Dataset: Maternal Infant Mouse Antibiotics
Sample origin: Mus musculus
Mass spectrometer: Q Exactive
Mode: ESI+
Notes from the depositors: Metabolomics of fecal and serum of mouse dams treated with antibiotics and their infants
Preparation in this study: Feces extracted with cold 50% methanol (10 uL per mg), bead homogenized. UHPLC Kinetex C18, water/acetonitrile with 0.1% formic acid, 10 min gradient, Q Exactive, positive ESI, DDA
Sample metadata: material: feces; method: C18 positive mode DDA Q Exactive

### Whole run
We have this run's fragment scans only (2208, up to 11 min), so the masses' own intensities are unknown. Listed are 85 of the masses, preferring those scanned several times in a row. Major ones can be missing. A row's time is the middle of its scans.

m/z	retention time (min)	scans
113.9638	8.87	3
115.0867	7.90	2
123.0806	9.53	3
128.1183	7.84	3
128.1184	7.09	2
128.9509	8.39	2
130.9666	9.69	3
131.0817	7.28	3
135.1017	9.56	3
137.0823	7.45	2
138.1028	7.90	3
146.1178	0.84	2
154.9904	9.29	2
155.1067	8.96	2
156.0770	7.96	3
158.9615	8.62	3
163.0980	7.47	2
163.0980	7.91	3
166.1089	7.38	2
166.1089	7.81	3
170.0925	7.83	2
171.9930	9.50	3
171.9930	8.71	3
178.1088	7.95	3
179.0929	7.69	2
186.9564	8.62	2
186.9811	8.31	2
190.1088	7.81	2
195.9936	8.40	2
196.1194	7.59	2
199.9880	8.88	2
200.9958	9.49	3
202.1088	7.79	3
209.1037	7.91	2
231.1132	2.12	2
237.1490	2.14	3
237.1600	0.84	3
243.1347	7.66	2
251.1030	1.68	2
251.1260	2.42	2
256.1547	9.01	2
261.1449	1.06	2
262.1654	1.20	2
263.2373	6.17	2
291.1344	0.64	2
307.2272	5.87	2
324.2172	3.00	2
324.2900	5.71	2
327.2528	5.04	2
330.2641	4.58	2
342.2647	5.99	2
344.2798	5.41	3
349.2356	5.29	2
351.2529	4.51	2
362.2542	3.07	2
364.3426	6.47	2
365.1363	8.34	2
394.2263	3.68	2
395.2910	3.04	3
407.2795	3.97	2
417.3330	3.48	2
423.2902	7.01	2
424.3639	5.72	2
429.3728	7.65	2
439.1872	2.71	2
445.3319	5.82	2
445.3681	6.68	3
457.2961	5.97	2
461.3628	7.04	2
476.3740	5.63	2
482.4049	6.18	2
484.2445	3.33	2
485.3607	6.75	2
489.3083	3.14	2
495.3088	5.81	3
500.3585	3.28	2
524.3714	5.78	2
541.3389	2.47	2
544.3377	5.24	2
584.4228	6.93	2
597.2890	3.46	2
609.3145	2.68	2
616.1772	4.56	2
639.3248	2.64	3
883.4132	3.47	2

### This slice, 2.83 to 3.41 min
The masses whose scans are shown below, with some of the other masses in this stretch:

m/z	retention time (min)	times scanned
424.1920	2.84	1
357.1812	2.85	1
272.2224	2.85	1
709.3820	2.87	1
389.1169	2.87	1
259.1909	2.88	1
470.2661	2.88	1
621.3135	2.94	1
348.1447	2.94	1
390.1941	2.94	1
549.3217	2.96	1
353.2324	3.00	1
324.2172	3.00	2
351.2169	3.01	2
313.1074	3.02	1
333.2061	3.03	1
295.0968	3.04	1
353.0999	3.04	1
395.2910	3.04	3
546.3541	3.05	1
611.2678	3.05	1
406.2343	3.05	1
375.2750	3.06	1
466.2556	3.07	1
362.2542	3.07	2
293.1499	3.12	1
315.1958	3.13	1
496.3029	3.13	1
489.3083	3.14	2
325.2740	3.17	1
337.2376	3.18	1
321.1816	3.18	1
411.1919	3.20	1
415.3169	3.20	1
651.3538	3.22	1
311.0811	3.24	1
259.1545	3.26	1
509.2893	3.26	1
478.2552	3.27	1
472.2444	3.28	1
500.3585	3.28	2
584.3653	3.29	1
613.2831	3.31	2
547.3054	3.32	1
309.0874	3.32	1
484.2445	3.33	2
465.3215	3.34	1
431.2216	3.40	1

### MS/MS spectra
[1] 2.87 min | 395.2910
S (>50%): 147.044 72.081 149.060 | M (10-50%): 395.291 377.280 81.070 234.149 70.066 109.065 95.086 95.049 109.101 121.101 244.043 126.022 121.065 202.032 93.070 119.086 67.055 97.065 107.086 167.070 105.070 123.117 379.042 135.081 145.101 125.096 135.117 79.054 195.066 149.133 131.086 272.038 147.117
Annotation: Best ion formula, uncertain: C22H39N2O4+. Estimated probability 0.53.
Assigned peaks: 67.055 C5H7+; 70.066 C4H8N+; 72.081 C4H10N+; 79.054 C6H7+; 81.070 C6H9+; 93.070 C7H9+; 95.049 C6H7O+; 95.086 C7H11+; 97.065 C6H9O+; 105.070 C8H9+; 107.086 C8H11+; 109.065 C7H9O+; 109.101 C8H13+; 119.086 C9H11+; 121.065 C8H9O+; 123.117 C9H15+; 125.096 C8H13O+; 131.086 C10H11+; 135.081 C9H11O+; 135.117 C10H15+; 145.101 C11H13+; 147.044 C9H7O2+; 147.117 C11H15+; 149.060 C9H9O2+; 149.133 C11H17+; 167.070 C9H11O3+; 195.066 C10H11O4+; 234.149 C14H20NO2+; 377.280 C22H37N2O3+; 395.291 C22H39N2O4+ (precursor)

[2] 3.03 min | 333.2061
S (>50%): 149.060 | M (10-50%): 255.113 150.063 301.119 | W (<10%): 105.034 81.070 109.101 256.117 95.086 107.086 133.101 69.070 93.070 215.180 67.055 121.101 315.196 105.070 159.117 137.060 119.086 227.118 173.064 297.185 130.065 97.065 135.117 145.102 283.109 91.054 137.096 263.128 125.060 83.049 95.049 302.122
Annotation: The ion is C20H29O4+. A better scan would help confirm this. Estimated probability 0.97.
Assigned peaks: 81.070 C6H9+; 95.086 C7H11+; 105.034 C7H5O+; 107.086 C8H11+; 109.101 C8H13+; 133.101 C10H13+; 149.060 C9H9O2+

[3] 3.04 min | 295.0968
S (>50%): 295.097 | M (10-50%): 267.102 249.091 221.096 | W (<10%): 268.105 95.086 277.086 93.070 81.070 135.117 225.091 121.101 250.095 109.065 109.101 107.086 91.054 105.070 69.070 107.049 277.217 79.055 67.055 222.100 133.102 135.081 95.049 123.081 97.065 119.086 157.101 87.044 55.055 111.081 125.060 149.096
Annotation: The ion is C18H15O4+. A better scan would help confirm this. Estimated probability 0.97.
Assigned peaks: 55.055 C4H7+; 67.055 C5H7+; 79.055 C6H7+; 81.070 C6H9+; 87.044 C4H7O2+; 91.054 C7H7+; 93.070 C7H9+; 95.049 C6H7O+; 97.065 C6H9O+; 105.070 C8H9+; 107.049 C7H7O+; 109.065 C7H9O+; 125.060 C7H9O2+; 221.096 C16H13O+; 225.091 C15H13O2+; 249.091 C17H13O2+; 267.102 C17H15O3+; 277.086 C18H13O3+; 295.097 C18H15O4+ (precursor)

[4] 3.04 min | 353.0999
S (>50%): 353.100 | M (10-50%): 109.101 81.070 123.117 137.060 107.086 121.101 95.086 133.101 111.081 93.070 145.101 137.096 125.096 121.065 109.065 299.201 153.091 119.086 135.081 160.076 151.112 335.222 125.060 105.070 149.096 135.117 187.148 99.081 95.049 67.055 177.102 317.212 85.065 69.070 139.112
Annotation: Candidate ion formulas, none certain: C13H22O9P+, score 0.64; C18H18NaO6+, score 0.23. If C13H22O9P+: assigned ions: 153.091 C9H13O2+, 151.112 C10H15O+, 149.096 C10H13O+, 145.101 C11H13+, 139.112 C9H15O+, 137.096 C9H13O+, 137.060 C8H9O2+, 135.117 C10H15+, 135.081 C9H11O+, 133.101 C10H13+, 125.096 C8H13O+, 125.060 C7H9O2+, 123.117 C9H15+, 121.065 C8H9O+, 119.086 C9H11+, 111.081 C7H11O+, 109.101 C8H13+, 109.065 C7H9O+, 107.086 C8H11+, 105.070 C8H9+, 99.081 C6H11O+, 95.086 C7H11+, 95.049 C6H7O+, 93.070 C7H9+, 85.065 C5H9O+, 81.070 C6H9+, 69.070 C5H9+, 67.055 C5H7+. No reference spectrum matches.

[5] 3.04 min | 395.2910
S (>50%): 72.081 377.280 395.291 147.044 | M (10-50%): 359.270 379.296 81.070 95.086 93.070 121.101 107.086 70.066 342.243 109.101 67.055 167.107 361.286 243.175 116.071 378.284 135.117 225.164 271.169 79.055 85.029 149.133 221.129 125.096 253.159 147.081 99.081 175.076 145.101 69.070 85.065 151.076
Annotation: Ion C22H39N2O4+, likely [M+H]+ of C22H38N2O4; structure open. Estimated probability 0.80.
Assigned peaks: 67.055 C5H7+; 69.070 C5H9+; 70.066 C4H8N+; 72.081 C4H10N+; 79.055 C6H7+; 81.070 C6H9+; 85.029 C4H5O2+; 85.065 C5H9O+; 93.070 C7H9+; 95.086 C7H11+; 99.081 C6H11O+; 107.086 C8H11+; 109.101 C8H13+; 116.071 C5H10NO2+; 125.096 C8H13O+; 135.117 C10H15+; 145.101 C11H13+; 147.044 C9H7O2+; 147.081 C10H11O+; 149.133 C11H17+; 151.076 C9H11O2+; 167.107 C10H15O2+; 175.076 C11H11O2+; 221.129 C12H17N2O2+; 342.243 C22H32NO2+; 359.270 C22H35N2O2+; 377.280 C22H37N2O3+; 395.291 C22H39N2O4+ (precursor)

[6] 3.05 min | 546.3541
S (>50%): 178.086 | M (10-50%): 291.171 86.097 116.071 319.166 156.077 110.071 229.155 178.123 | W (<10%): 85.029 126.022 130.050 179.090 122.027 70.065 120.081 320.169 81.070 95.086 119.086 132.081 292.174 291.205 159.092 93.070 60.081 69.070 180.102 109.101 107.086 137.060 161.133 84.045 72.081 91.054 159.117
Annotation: Low-mass fragments fit 156.077 C6H10N3O2+, 130.050 C5H8NO3+, 116.071 C5H10NO2+, 110.071 C5H8N3+, 86.097 C5H12N+, 85.029 C4H5O2+. Candidate ion formulas, none certain: C30H48N3O6+, score 0.47. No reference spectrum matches.

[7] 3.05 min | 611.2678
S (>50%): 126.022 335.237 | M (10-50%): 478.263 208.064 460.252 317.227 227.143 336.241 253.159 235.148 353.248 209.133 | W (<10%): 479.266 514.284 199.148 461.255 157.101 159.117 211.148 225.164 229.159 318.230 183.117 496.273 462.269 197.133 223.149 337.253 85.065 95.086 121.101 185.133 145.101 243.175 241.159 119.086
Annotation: Ion C26H47N2O10S2+, likely [M+NH4]+ of C26H43NO10S2; structure open. Estimated probability 0.79.
Assigned peaks: 85.065 C5H9O+; 95.086 C7H11+; 126.022 C2H8NO3S+; 145.101 C11H13+; 157.101 C12H13+; 159.117 C12H15+; 183.117 C14H15+; 185.133 C14H17+; 197.133 C15H17+; 199.148 C15H19+; 208.064 C7H14NO4S+; 211.148 C16H19+; 225.164 C17H21+; 227.143 C16H19O+; 229.159 C16H21O+; 462.269 C22H40NO9+; 514.284 C26H44NO7S+
Chance of each structure for C26H43NO10S2 [M+NH4]+: CC(CCC(=O)NCCS(=O)(=O)O)C1CCC2C3C(O)C=C4CC(OS(=O)(=O)O)CCC4(C)C3CC(O)C12C: 0.14; CC(CCC(=O)NCCS(=O)(=O)O)C1CCC2C3C(OS(=O)(=O)O)CC4CC(=O)CCC4(C)C3CC(O)C12C (in silico): 0.06; CC(CCC(=O)NCCS(=O)(=O)O)C1CCC2C3C(O)CC4CC(=O)CCC4(C)C3CC(OS(=O)(=O)O)C12C (in silico): 0.03; not listed: 0.77

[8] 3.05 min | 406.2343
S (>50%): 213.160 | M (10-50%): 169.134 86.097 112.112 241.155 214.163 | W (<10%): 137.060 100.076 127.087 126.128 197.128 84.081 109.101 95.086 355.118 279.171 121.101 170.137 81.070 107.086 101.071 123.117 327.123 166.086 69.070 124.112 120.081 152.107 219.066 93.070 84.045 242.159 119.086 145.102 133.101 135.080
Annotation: Ion C21H32N3O5+, likely [M+H]+ of C21H31N3O5; structure open. Estimated probability 0.94.
Assigned peaks: 84.081 C5H10N+; 86.097 C5H12N+; 95.086 C7H11+; 100.076 C5H10NO+; 109.101 C8H13+; 112.112 C7H14N+; 126.128 C8H16N+; 127.087 C6H11N2O+; 137.060 C8H9O2+; 169.134 C9H17N2O+; 197.128 C10H17N2O2+; 213.160 C11H21N2O2+; 241.155 C12H21N2O3+

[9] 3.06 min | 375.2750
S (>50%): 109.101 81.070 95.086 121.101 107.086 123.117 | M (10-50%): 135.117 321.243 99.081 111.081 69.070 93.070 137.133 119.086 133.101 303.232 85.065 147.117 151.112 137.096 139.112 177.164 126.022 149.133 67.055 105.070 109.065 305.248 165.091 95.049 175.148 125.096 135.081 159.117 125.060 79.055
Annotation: Losses from the precursor: 3 H2O to 321.243. Low-mass fragments fit 165.091 C10H13O2+, 159.117 C12H15+, 151.112 C10H15O+, 149.133 C11H17+, 147.117 C11H15+, 139.112 C9H15O+, 137.133 C10H17+, 137.096 C9H13O+, 135.117 C10H15+, 135.081 C9H11O+, 133.101 C10H13+, 125.096 C8H13O+, 125.060 C7H9O2+, 123.117 C9H15+, 119.086 C9H11+, 111.081 C7H11O+, 109.101 C8H13+, 109.065 C7H9O+, 107.086 C8H11+, 105.070 C8H9+, 99.081 C6H11O+, 95.086 C7H11+, 95.049 C6H7O+, 93.070 C7H9+, 85.065 C5H9O+, 81.070 C6H9+, 79.055 C6H7+, 69.070 C5H9+, 67.055 C5H7+. Formula: undetermined. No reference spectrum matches.

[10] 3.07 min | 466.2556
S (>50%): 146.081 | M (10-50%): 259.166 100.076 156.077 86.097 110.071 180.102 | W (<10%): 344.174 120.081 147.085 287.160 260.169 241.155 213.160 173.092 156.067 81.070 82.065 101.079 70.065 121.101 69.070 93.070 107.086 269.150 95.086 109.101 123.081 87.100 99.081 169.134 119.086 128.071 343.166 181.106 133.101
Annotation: Low-mass fragments fit 156.077 C6H10N3O2+, 146.081 C6H12NO3+, 120.081 C8H10N+, 110.071 C5H8N3+, 100.076 C5H10NO+, 86.097 C5H12N+. Candidate ion formulas, none certain: C23H36N3O7+, score 0.40. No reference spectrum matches.

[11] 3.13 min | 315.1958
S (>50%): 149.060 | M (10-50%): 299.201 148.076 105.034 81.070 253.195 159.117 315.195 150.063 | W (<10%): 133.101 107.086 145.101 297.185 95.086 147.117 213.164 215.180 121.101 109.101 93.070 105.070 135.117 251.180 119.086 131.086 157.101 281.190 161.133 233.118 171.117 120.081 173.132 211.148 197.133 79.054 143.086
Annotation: The ion is C20H27O3+. Estimated probability 1.00.
Assigned peaks: 81.070 C6H9+; 93.070 C7H9+; 95.086 C7H11+; 105.034 C7H5O+; 105.070 C8H9+; 107.086 C8H11+; 109.101 C8H13+; 119.086 C9H11+; 131.086 C10H11+; 133.101 C10H13+; 135.117 C10H15+; 145.101 C11H13+; 147.117 C11H15+; 149.060 C9H9O2+; 157.101 C12H13+; 159.117 C12H15+; 161.133 C12H17+; 213.164 C16H21+; 215.180 C16H23+; 251.180 C19H23+; 253.195 C19H25+; 297.185 C20H25O2+; 315.195 C20H27O3+ (precursor)

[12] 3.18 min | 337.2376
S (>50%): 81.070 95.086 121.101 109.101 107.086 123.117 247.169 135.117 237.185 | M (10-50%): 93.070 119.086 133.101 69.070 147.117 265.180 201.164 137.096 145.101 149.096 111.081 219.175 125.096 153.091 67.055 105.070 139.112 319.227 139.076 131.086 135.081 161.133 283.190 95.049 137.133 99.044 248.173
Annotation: The ion is C20H33O4+. Estimated probability 1.00.
Assigned peaks: 67.055 C5H7+; 69.070 C5H9+; 81.070 C6H9+; 93.070 C7H9+; 95.049 C6H7O+; 95.086 C7H11+; 99.044 C5H7O2+; 105.070 C8H9+; 107.086 C8H11+; 109.101 C8H13+; 111.081 C7H11O+; 119.086 C9H11+; 123.117 C9H15+; 125.096 C8H13O+; 131.086 C10H11+; 133.101 C10H13+; 135.081 C9H11O+; 135.117 C10H15+; 137.096 C9H13O+; 137.133 C10H17+; 139.076 C8H11O2+; 139.112 C9H15O+; 145.101 C11H13+; 147.117 C11H15+; 149.096 C10H13O+; 153.091 C9H13O2+; 161.133 C12H17+; 201.164 C15H21+; 219.175 C15H23O+; 237.185 C15H25O2+; 247.169 C16H23O2+; 265.180 C16H25O3+; 283.190 C16H27O4+; 319.227 C20H31O3+

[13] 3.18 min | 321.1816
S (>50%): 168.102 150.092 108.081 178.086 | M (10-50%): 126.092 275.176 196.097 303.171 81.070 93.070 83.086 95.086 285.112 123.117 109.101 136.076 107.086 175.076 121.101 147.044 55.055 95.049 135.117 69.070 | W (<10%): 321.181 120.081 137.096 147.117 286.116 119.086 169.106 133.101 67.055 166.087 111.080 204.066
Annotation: Ion C17H25N2O4+, likely [M+H]+ of C17H24N2O4; structure open. Estimated probability 0.86.
Assigned peaks: 55.055 C4H7+; 67.055 C5H7+; 69.070 C5H9+; 81.070 C6H9+; 83.086 C6H11+; 93.070 C7H9+; 95.049 C6H7O+; 95.086 C7H11+; 107.086 C8H11+; 108.081 C7H10N+; 109.101 C8H13+; 111.080 C7H11O+; 119.086 C9H11+; 120.081 C8H10N+; 123.117 C9H15+; 126.092 C7H12NO+; 133.101 C10H13+; 135.117 C10H15+; 136.076 C8H10NO+; 137.096 C9H13O+; 147.044 C9H7O2+; 147.117 C11H15+; 150.092 C9H12NO+; 166.087 C9H12NO2+; 168.102 C9H14NO2+; 175.076 C11H11O2+; 178.086 C10H12NO2+; 196.097 C10H14NO3+; 204.066 C11H10NO3+; 275.176 C16H23N2O2+; 303.171 C17H23N2O3+; 321.181 C17H25N2O4+ (precursor)

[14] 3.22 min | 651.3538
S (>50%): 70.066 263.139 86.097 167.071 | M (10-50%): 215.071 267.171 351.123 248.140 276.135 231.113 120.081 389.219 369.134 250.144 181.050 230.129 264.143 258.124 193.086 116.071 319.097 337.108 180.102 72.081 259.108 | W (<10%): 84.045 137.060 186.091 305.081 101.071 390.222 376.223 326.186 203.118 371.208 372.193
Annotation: Ion C34H47N6O7+, likely [M+H]+ of C34H46N6O7; structure open. Estimated probability 0.98. Class: Polypeptides.
Assigned peaks: 70.066 C4H8N+; 72.081 C4H10N+; 84.045 C4H6NO+; 86.097 C5H12N+; 101.071 C4H9N2O+; 116.071 C5H10NO2+; 120.081 C8H10N+; 137.060 C8H9O2+; 167.071 C9H11O3+; 180.102 C10H14NO2+; 181.050 C9H9O4+; 186.091 C12H12NO+; 193.086 C11H13O3+; 203.118 C12H15N2O+; 215.071 C13H11O3+; 230.129 C13H16N3O+; 231.113 C13H15N2O2+; 248.140 C13H18N3O2+; 250.144 C14H20NO3+; 258.124 C14H16N3O2+; 259.108 C14H15N2O3+; 263.139 C14H19N2O3+; 267.171 C14H23N2O3+; 276.135 C14H18N3O3+; 305.081 C19H13O4+; 319.097 C20H15O4+; 326.186 C19H24N3O2+; 337.108 C20H17O5+; 351.123 C21H19O5+; 369.134 C21H21O6+; 371.208 C20H27N4O3+; 372.193 C20H26N3O4+; 376.223 C20H30N3O4+; 389.219 C20H29N4O4+

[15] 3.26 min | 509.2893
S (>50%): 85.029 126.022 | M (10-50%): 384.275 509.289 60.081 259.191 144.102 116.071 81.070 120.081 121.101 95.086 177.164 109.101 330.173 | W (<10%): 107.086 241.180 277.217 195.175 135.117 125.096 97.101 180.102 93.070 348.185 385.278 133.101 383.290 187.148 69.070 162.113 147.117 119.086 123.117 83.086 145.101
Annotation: Ion C23H45N2O8S+, likely [M+H]+ of C23H44N2O8S; structure open. Estimated probability 0.95. Class: Fatty Acyls.
Assigned peaks: 60.081 C3H10N+; 69.070 C5H9+; 81.070 C6H9+; 83.086 C6H11+; 85.029 C4H5O2+; 93.070 C7H9+; 95.086 C7H11+; 97.101 C7H13+; 107.086 C8H11+; 109.101 C8H13+; 116.071 C5H10NO2+; 119.086 C9H11+; 120.081 C8H10N+; 123.117 C9H15+; 125.096 C8H13O+; 126.022 C2H8NO3S+; 133.101 C10H13+; 135.117 C10H15+; 144.102 C7H14NO2+; 145.101 C11H13+; 147.117 C11H15+; 162.113 C7H16NO3+; 177.164 C13H21+; 180.102 C10H14NO2+; 187.148 C14H19+; 195.175 C13H23O+; 241.180 C14H25O3+; 259.191 C14H27O4+; 277.217 C18H29O2+; 330.173 C16H28NO4S+; 348.185 C16H30NO5S+; 383.290 C21H39N2O4+; 384.275 C21H38NO5+; 509.289 C23H45N2O8S+ (precursor)
Chance of each structure for C23H44N2O8S [M+H]+: C[N+](C)(C)CC(CC(=O)[O-])OC(=O)CCCCCCCCCCCCC(=O)NCCS(=O)(=O)O (in silico): 0.22; not listed: 0.78

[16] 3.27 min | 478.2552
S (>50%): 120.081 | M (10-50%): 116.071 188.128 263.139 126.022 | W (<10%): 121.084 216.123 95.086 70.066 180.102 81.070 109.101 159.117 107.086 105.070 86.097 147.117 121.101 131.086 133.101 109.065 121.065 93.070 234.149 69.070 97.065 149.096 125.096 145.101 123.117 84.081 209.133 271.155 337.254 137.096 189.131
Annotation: Ion C24H36N3O7+, likely [M+H]+ of C24H35N3O7; structure open. Estimated probability 0.93. Class: Carboxylic acids and derivatives.
Assigned peaks: 69.070 C5H9+; 70.066 C4H8N+; 81.070 C6H9+; 86.097 C5H12N+; 93.070 C7H9+; 95.086 C7H11+; 97.065 C6H9O+; 105.070 C8H9+; 107.086 C8H11+; 109.065 C7H9O+; 109.101 C8H13+; 116.071 C5H10NO2+; 120.081 C8H10N+; 121.065 C8H9O+; 131.086 C10H11+; 133.101 C10H13+; 147.117 C11H15+; 159.117 C12H15+; 180.102 C10H14NO2+; 188.128 C9H18NO3+; 216.123 C10H18NO4+; 234.149 C14H20NO2+; 263.139 C14H19N2O3+

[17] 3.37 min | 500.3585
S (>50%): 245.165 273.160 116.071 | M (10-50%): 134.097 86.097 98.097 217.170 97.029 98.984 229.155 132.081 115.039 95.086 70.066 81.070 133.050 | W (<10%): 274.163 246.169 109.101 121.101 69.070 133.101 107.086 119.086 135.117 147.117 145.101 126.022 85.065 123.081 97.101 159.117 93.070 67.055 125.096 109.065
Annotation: The ion is C27H50NO7+. Estimated probability 0.93. Class: Steroids and steroid derivatives. A better scan would help confirm this.
Assigned peaks: 67.055 C5H7+; 69.070 C5H9+; 81.070 C6H9+; 85.065 C5H9O+; 93.070 C7H9+; 95.086 C7H11+; 97.029 C5H5O2+; 97.101 C7H13+; 107.086 C8H11+; 109.065 C7H9O+; 109.101 C8H13+; 115.039 C5H7O3+; 119.086 C9H11+; 123.081 C8H11O+; 125.096 C8H13O+; 133.050 C5H9O4+; 133.101 C10H13+; 135.117 C10H15+; 145.101 C11H13+; 147.117 C11H15+; 159.117 C12H15+

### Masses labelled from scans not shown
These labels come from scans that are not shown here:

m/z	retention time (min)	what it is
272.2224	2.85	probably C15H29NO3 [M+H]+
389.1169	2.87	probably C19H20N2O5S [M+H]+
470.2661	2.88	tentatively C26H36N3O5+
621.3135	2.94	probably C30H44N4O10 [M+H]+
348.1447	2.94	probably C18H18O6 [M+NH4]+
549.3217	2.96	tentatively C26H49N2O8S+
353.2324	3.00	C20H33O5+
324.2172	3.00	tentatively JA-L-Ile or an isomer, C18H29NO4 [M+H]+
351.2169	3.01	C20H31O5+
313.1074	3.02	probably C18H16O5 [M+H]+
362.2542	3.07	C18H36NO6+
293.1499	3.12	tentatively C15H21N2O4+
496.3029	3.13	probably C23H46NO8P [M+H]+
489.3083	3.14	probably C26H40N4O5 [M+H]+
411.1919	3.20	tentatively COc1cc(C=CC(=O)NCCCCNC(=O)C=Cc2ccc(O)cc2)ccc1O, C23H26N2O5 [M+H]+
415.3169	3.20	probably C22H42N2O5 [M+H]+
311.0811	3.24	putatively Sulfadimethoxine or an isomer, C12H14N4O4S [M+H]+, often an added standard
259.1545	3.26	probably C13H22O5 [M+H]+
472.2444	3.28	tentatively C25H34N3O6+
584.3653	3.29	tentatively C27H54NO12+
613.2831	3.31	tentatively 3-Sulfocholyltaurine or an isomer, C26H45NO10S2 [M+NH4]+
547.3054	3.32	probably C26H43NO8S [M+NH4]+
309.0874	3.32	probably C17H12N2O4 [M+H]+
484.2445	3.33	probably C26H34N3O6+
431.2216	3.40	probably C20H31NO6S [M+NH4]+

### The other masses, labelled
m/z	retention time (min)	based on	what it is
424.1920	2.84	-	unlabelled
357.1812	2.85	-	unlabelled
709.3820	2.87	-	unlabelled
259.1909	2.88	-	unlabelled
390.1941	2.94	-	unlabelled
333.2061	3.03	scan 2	probably C20H29O4+
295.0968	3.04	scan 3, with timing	probably [M+H-H2O]+ of the molecule that gives 313.1074 (C18H16O5)
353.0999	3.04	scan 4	unlabelled
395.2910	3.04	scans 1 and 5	probably C22H38N2O4 [M+H]+
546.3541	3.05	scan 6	unlabelled
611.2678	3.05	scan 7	probably C26H43NO10S2 [M+NH4]+
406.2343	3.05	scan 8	probably C21H31N3O5 [M+H]+
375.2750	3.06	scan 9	unlabelled
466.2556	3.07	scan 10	unlabelled
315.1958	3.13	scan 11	C20H27O3+
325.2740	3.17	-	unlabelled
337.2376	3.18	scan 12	C20H33O4+
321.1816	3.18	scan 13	probably C17H24N2O4 [M+H]+
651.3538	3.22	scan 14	probably C34H46N6O7 [M+H]+
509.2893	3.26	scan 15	probably C23H44N2O8S [M+H]+
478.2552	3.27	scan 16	probably C24H35N3O7 [M+H]+
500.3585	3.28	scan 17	probably C27H50NO7+
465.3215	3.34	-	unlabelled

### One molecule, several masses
- At 3.02 min, 2 masses probably come from one molecule, C18H16O5: 313.1074 [M+H]+ and 295.0968 [M+H-H2O]+.